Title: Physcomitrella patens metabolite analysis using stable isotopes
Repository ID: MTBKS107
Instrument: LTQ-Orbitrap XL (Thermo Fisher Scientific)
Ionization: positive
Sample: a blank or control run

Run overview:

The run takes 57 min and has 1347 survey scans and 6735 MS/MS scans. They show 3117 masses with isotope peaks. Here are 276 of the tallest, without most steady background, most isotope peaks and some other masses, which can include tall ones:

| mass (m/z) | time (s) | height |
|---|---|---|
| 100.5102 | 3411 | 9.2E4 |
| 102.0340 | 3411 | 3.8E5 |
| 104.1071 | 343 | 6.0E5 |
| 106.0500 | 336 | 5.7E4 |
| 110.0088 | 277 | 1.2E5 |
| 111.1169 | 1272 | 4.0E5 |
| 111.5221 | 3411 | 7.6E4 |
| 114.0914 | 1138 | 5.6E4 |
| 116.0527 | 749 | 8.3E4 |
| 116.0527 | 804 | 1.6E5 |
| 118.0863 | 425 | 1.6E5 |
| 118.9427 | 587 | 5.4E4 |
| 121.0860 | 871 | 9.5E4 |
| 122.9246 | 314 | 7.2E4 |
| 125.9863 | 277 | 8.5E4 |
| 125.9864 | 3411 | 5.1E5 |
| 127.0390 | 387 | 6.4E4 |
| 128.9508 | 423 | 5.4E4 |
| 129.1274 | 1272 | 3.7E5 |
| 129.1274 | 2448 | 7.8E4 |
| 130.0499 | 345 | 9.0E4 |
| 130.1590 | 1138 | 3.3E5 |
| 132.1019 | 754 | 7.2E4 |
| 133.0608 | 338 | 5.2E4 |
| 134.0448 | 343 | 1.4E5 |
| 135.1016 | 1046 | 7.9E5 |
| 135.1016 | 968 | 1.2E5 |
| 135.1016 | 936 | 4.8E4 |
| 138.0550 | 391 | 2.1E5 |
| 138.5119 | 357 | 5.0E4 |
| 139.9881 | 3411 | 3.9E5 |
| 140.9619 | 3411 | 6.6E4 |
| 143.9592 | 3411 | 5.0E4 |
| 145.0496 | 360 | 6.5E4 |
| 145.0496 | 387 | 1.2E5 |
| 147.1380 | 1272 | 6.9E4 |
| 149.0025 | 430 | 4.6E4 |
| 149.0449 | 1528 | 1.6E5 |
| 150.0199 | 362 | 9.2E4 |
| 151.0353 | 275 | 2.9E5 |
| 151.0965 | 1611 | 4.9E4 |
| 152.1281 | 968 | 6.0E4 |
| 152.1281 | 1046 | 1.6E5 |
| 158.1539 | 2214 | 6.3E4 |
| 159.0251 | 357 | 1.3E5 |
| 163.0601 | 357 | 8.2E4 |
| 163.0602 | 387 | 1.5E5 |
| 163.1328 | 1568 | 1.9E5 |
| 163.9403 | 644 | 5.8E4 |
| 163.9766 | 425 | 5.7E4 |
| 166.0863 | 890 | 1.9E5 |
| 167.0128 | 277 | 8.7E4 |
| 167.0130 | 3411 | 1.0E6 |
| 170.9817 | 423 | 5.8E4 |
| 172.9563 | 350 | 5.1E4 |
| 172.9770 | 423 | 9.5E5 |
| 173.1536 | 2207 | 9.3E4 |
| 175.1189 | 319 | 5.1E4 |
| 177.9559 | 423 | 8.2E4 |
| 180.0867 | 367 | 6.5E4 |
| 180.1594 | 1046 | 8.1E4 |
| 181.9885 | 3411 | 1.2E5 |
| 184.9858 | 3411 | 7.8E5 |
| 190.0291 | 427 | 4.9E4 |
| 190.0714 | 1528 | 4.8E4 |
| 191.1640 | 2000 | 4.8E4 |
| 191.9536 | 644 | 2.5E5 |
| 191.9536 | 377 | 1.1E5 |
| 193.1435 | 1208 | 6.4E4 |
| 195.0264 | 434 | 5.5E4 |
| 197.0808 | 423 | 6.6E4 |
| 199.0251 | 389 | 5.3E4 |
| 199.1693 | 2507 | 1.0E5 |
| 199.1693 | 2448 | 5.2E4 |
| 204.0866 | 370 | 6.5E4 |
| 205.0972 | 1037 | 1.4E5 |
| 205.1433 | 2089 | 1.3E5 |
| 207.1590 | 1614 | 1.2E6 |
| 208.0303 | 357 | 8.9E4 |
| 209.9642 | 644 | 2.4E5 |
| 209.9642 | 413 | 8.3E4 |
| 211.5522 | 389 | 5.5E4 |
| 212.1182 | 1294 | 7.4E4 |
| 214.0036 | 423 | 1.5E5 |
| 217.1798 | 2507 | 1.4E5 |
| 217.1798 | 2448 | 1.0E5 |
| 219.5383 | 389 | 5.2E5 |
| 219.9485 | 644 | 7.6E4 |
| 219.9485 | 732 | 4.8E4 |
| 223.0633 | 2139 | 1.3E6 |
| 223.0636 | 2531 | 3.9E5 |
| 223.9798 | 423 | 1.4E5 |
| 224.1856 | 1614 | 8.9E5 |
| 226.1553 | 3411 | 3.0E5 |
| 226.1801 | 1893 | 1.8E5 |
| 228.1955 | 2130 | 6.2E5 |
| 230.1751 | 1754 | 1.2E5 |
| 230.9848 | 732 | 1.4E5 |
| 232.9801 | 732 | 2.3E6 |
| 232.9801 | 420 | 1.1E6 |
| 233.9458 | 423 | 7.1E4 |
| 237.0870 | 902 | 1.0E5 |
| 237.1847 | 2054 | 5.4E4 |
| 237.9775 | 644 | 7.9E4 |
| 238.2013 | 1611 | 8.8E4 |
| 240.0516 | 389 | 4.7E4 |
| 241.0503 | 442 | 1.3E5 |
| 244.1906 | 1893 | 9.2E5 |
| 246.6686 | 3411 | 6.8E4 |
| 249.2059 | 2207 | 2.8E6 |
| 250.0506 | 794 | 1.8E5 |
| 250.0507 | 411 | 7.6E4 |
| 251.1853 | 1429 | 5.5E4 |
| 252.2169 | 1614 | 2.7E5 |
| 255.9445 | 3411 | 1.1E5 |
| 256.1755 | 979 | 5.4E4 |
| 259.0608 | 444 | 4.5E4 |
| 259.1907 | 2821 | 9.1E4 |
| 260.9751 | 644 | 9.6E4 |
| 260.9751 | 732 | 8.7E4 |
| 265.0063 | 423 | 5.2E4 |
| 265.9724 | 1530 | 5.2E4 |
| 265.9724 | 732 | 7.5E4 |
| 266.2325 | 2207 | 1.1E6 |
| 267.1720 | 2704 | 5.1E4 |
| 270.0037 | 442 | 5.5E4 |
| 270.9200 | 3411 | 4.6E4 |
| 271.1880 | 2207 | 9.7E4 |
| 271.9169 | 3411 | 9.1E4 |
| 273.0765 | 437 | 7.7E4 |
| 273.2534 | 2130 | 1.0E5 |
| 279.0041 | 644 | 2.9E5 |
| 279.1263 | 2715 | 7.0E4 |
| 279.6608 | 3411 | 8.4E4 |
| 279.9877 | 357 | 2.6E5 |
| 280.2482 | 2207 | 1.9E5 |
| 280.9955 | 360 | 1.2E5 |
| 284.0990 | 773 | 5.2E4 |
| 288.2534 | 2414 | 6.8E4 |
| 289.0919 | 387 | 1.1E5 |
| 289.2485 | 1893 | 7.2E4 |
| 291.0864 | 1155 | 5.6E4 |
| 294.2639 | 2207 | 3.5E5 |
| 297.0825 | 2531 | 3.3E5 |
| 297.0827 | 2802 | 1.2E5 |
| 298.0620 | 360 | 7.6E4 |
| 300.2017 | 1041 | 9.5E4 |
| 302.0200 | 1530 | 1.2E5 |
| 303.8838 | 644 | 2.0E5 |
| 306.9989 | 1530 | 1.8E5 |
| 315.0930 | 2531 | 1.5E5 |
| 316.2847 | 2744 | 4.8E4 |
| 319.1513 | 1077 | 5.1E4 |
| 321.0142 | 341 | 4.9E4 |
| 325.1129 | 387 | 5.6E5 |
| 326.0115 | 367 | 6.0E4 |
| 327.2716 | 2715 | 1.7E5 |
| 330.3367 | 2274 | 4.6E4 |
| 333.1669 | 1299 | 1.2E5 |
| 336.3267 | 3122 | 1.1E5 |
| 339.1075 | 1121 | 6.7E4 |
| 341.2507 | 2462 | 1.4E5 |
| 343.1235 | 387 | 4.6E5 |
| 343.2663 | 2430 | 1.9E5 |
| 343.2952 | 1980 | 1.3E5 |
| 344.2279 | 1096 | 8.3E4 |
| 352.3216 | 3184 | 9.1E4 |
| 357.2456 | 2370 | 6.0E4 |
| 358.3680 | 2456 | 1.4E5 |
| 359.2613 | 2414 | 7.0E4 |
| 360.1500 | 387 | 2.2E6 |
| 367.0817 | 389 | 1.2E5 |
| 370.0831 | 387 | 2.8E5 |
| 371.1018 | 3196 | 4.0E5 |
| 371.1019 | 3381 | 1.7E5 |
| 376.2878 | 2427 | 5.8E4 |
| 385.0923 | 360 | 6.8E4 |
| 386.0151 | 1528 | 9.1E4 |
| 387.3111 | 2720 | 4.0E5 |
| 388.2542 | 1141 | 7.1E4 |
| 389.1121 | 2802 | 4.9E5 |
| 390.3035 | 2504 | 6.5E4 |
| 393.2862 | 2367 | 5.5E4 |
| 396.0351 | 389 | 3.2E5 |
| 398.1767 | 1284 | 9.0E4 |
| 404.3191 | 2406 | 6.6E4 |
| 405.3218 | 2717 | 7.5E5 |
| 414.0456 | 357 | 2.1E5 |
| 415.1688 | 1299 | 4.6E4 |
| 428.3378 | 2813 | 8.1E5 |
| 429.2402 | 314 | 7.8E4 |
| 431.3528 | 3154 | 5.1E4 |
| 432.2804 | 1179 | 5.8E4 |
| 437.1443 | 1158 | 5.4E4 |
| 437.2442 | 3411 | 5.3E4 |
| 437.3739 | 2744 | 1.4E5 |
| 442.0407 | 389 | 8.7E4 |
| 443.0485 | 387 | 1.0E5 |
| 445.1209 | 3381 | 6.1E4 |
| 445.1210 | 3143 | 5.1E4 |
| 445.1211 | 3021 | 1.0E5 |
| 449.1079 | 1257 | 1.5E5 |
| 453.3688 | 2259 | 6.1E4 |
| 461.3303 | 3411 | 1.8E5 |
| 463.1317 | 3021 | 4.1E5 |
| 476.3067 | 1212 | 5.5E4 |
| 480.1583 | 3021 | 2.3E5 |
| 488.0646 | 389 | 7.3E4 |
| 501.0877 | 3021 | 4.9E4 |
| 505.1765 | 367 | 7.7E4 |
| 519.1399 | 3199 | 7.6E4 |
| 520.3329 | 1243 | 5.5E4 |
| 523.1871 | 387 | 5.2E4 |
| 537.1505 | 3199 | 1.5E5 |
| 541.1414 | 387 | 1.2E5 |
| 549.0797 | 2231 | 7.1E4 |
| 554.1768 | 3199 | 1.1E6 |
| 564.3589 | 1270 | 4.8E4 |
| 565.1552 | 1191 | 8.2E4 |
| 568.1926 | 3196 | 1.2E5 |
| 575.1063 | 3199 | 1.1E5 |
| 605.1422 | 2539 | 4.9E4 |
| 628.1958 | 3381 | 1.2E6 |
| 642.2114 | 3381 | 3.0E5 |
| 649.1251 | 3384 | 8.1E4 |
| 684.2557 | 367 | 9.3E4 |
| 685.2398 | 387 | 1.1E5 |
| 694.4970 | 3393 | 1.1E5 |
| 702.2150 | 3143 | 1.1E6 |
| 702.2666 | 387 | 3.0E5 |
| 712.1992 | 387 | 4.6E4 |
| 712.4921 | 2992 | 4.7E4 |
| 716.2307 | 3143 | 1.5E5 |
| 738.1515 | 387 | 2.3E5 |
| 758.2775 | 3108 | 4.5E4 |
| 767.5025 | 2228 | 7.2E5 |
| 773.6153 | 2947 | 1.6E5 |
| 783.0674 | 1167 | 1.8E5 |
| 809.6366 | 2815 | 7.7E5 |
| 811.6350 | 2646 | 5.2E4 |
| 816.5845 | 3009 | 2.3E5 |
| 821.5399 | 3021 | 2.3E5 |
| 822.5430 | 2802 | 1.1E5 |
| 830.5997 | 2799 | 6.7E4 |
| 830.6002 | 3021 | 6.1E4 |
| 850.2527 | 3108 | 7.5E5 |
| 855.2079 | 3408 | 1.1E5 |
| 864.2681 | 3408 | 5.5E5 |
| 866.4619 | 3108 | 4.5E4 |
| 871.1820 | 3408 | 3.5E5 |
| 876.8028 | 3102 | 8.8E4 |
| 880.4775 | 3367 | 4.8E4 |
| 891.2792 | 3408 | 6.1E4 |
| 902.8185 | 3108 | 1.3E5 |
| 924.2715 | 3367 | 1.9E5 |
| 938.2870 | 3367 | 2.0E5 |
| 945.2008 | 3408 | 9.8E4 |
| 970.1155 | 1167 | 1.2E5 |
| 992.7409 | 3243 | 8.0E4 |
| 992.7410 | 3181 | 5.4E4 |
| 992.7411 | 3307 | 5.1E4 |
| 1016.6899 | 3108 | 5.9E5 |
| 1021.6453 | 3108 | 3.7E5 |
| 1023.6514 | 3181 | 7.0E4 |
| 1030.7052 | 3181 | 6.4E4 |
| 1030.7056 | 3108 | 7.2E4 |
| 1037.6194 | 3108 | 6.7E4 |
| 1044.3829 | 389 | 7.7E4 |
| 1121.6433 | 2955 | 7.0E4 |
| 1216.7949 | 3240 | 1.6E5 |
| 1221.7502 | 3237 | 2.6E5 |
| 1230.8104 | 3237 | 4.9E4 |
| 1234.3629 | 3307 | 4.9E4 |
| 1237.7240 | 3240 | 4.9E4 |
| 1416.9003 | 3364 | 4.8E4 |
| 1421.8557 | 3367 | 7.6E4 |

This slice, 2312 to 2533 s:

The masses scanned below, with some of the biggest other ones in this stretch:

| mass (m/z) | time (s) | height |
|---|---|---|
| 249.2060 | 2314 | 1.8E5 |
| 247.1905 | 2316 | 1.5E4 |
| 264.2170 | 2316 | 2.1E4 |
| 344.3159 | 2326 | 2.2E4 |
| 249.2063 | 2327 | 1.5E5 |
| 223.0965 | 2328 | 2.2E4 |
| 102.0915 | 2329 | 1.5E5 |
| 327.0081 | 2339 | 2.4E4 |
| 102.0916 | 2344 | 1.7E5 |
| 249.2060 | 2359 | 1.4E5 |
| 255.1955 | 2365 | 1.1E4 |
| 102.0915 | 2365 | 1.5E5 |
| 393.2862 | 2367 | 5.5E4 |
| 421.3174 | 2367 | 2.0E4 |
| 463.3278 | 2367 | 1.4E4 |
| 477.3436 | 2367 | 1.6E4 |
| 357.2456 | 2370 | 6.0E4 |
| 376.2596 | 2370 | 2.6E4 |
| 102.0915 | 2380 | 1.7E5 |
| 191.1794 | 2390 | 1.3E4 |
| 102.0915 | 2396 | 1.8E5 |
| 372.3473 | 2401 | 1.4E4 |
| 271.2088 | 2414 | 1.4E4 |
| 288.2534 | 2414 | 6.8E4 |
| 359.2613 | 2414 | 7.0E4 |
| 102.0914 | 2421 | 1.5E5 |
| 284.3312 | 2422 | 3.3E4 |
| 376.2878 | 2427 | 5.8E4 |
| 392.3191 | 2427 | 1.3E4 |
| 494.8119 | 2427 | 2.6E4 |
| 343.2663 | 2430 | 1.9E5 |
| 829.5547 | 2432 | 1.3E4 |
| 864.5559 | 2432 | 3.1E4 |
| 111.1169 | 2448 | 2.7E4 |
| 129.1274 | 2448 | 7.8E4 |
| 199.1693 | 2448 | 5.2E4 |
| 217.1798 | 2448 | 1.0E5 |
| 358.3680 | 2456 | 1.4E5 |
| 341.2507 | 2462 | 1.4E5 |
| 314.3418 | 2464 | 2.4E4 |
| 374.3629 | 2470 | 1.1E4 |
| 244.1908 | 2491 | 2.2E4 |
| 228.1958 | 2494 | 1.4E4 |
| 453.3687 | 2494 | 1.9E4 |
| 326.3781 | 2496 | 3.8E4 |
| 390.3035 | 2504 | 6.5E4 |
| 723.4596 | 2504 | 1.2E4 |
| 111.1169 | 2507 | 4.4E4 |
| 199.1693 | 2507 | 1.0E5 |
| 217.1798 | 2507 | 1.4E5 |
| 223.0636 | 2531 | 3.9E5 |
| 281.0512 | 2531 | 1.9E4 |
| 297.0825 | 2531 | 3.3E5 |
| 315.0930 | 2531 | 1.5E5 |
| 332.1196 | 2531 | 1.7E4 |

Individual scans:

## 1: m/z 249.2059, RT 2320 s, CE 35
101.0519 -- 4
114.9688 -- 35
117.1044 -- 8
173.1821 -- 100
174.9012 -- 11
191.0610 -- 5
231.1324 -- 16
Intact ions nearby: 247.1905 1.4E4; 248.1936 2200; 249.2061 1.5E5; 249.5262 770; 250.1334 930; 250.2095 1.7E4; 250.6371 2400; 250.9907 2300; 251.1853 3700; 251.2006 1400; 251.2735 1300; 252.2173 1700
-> Reads as inorganic or metal-containing ion. A better scan would help confirm this. Estimated probability 0.78.

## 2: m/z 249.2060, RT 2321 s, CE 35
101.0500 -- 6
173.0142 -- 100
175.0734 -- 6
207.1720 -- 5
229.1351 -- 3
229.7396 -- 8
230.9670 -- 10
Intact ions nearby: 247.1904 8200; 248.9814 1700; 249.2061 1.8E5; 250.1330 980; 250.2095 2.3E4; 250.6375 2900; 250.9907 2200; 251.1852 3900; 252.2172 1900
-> Reads as inorganic or metal-containing ion. A better scan would help confirm this. Estimated probability 0.78.

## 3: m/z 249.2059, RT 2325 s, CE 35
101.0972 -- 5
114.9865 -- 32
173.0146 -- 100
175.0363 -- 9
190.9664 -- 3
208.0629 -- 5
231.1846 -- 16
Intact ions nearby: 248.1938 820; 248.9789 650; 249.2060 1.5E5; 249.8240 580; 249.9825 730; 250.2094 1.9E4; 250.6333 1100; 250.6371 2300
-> Reads as inorganic or metal-containing ion. A better scan would help confirm this. Estimated probability 0.78.

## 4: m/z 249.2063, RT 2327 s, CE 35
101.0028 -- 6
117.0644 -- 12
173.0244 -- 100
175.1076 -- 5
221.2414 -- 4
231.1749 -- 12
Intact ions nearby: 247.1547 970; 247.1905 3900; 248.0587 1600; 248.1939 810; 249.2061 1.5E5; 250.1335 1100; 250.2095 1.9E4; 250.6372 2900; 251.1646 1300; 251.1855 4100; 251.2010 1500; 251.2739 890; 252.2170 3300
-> Reads as inorganic or metal-containing ion. A better scan would help confirm this. Estimated probability 0.78.

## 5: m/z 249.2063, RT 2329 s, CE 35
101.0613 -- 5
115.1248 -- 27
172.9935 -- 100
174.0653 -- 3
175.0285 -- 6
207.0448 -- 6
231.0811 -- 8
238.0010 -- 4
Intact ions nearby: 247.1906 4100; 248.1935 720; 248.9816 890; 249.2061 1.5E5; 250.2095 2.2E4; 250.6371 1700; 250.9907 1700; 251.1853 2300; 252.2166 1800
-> Reads as inorganic or metal-containing ion. A better scan would help confirm this. Estimated probability 0.78.

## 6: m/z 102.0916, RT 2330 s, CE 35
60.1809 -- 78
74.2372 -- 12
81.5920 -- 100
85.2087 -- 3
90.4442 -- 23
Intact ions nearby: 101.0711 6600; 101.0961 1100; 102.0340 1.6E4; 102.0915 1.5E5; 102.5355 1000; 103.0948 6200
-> Best ion formula, uncertain: C5H12NO+. A better scan would help confirm this. Some main peaks are unassigned, so the spectrum may be mixed.

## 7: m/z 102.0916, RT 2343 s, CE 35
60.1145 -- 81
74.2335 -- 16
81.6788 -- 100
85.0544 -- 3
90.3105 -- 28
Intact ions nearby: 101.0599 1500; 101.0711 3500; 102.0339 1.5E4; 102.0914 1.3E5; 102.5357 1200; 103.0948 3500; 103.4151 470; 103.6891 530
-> Best ion formula, uncertain: C5H12NO+. A better scan would help confirm this. Some main peaks are unassigned, so the spectrum may be mixed.

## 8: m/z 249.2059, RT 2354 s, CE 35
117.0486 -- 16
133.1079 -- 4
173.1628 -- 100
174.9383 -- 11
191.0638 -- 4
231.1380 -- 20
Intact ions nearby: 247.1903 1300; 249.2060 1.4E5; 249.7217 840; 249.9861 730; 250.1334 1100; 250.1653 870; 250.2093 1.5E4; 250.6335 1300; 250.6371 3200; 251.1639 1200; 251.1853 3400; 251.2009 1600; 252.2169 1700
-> Reads as inorganic or metal-containing ion. A better scan would help confirm this. Estimated probability 0.78.

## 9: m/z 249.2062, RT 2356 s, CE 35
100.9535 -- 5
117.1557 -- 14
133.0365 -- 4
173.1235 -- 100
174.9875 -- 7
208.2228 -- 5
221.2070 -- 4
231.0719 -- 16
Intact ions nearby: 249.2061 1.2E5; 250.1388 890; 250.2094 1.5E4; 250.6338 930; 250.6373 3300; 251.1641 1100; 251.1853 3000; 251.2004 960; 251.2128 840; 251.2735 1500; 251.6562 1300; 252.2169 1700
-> Reads as inorganic or metal-containing ion. A better scan would help confirm this. Estimated probability 0.78.

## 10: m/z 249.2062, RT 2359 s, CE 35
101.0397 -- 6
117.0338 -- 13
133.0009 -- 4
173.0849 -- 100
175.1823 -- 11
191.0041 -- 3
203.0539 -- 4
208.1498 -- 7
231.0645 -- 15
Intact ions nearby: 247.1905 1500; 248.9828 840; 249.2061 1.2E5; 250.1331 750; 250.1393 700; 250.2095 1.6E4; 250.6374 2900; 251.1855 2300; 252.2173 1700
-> Reads as inorganic or metal-containing ion. A better scan would help confirm this. Estimated probability 0.78.

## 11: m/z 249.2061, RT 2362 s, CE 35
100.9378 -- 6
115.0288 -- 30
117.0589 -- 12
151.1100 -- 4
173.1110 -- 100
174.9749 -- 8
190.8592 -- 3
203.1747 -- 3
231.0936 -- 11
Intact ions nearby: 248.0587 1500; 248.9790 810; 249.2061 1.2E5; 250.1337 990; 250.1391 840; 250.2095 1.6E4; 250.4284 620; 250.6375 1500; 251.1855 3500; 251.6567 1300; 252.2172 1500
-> Reads as inorganic or metal-containing ion. A better scan would help confirm this. Estimated probability 0.78.

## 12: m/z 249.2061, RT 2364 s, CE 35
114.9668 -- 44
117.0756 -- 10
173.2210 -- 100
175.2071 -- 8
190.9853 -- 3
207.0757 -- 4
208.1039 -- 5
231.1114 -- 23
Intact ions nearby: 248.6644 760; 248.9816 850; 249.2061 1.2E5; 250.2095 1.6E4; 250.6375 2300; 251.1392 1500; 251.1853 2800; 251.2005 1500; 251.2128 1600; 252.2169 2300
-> Reads as inorganic or metal-containing ion. A better scan would help confirm this. Estimated probability 0.78.

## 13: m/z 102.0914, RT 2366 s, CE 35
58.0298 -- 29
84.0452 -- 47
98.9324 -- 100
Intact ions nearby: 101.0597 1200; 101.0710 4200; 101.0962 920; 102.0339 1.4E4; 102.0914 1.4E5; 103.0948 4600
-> Best ion formula, uncertain: C5H12NO+. A better scan would help confirm this. Some main peaks are unassigned, so the spectrum may be mixed.

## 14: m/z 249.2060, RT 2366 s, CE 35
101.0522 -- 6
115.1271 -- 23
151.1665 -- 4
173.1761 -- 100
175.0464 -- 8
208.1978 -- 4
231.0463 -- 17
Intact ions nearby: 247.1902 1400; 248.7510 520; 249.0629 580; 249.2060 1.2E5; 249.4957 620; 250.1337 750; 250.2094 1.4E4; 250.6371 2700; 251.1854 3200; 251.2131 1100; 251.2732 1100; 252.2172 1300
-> Reads as inorganic or metal-containing ion. A better scan would help confirm this. Estimated probability 0.78.

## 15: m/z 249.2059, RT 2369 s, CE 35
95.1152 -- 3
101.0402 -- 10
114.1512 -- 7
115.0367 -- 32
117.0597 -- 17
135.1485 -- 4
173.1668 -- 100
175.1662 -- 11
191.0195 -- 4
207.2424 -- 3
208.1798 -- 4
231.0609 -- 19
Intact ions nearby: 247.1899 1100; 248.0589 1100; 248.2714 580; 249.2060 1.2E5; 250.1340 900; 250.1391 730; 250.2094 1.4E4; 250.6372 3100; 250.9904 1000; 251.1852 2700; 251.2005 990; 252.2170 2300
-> Reads as inorganic or metal-containing ion. A better scan would help confirm this. Estimated probability 0.78.

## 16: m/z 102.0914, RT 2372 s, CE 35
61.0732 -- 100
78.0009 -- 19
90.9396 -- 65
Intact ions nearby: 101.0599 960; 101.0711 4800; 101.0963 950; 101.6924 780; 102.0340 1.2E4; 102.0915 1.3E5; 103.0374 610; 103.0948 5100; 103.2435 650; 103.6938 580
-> Best ion formula, uncertain: C5H12NO+.

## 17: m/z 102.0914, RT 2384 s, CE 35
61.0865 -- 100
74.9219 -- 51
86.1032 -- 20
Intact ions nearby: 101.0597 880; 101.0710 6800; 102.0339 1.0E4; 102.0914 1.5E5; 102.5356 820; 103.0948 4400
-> Best ion formula, uncertain: C5H12NO+. A better scan would help confirm this. Some main peaks are unassigned, so the spectrum may be mixed.

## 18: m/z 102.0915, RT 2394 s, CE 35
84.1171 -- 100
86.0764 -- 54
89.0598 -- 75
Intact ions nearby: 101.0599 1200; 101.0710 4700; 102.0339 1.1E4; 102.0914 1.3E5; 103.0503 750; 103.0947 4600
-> Best ion formula, uncertain: C5H12NO+. A better scan would help confirm this. Some main peaks are unassigned, so the spectrum may be mixed.

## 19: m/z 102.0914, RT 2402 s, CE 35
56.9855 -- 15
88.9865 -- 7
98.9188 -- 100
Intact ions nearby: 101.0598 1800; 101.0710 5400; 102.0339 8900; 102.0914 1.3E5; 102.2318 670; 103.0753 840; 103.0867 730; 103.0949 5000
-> Best ion formula, uncertain: C5H12NO+. A better scan would help confirm this.

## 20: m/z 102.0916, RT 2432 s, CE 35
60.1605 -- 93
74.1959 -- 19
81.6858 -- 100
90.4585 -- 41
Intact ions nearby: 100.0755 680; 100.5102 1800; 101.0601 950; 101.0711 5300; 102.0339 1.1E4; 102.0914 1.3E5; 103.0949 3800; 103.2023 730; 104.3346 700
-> The ion is C5H12NO+. A better scan would help confirm this. Some main peaks are unassigned, so the spectrum may be mixed.

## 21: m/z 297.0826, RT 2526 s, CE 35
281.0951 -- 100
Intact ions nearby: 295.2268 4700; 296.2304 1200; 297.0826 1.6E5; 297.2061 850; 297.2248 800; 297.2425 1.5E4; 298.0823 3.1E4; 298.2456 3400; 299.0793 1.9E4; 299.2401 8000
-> Reads as siloxane background ion. A better scan would help confirm this. Estimated probability 0.93.

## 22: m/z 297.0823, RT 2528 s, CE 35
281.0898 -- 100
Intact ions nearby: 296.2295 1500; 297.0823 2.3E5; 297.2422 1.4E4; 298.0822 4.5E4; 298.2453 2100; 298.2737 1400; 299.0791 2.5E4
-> Reads as siloxane background ion. A better scan would help confirm this. Estimated probability 0.93.

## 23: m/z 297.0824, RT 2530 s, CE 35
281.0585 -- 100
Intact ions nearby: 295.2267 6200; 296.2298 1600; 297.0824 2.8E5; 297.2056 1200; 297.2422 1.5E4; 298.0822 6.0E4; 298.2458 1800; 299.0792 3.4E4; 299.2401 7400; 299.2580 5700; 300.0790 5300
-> Reads as siloxane background ion. A better scan would help confirm this. Estimated probability 0.93.

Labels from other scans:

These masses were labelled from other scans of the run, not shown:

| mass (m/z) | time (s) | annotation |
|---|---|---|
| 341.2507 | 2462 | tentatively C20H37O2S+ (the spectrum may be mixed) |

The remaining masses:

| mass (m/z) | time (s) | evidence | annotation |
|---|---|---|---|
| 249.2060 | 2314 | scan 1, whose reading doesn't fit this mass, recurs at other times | not assigned (perhaps background, or a peak's tail) |
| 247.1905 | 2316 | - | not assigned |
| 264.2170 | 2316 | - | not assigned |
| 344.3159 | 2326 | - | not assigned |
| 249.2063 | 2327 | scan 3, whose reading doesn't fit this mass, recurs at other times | not assigned (perhaps background, or a peak's tail) |
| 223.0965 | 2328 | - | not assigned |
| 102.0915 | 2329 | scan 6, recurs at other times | tentatively C5H12NO+ (the spectrum may be mixed) (perhaps background, or a peak's tail) |
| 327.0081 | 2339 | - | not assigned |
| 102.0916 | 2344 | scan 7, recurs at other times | tentatively C5H12NO+ (the spectrum may be mixed) (perhaps background, or a peak's tail) |
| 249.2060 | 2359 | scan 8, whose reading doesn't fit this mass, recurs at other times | not assigned (perhaps background, or a peak's tail) |
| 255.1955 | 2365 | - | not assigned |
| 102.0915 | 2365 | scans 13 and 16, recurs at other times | tentatively C5H12NO+ (the spectrum may be mixed) (perhaps background, or a peak's tail) |
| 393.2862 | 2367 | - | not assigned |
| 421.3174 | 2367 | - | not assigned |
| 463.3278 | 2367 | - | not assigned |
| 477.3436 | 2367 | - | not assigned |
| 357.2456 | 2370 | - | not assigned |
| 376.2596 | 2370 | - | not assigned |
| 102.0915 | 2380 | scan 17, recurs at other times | tentatively C5H12NO+ (the spectrum may be mixed) (perhaps background, or a peak's tail) |
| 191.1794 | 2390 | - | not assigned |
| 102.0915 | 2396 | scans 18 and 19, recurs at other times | tentatively C5H12NO+ (the spectrum may be mixed) (perhaps background, or a peak's tail) |
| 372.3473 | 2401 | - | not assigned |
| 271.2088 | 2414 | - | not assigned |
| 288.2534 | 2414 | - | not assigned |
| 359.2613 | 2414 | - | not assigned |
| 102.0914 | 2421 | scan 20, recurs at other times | probably C5H12NO+ (the spectrum may be mixed) (perhaps background, or a peak's tail) |
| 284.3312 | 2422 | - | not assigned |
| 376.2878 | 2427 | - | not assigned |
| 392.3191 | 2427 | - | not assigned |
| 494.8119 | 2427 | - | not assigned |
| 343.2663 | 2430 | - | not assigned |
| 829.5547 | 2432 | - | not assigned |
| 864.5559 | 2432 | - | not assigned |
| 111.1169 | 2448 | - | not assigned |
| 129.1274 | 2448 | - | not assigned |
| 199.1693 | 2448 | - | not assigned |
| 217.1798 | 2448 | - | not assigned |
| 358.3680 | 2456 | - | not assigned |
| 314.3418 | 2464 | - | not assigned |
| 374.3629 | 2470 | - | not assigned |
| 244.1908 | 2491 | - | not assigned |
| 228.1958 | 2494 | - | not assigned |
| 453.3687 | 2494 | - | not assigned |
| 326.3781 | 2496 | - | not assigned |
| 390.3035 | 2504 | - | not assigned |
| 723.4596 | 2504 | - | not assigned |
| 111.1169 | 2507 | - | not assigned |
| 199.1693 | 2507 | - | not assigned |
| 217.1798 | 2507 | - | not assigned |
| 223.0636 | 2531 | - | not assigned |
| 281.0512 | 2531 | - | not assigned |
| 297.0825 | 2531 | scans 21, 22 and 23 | probably a siloxane background ion |
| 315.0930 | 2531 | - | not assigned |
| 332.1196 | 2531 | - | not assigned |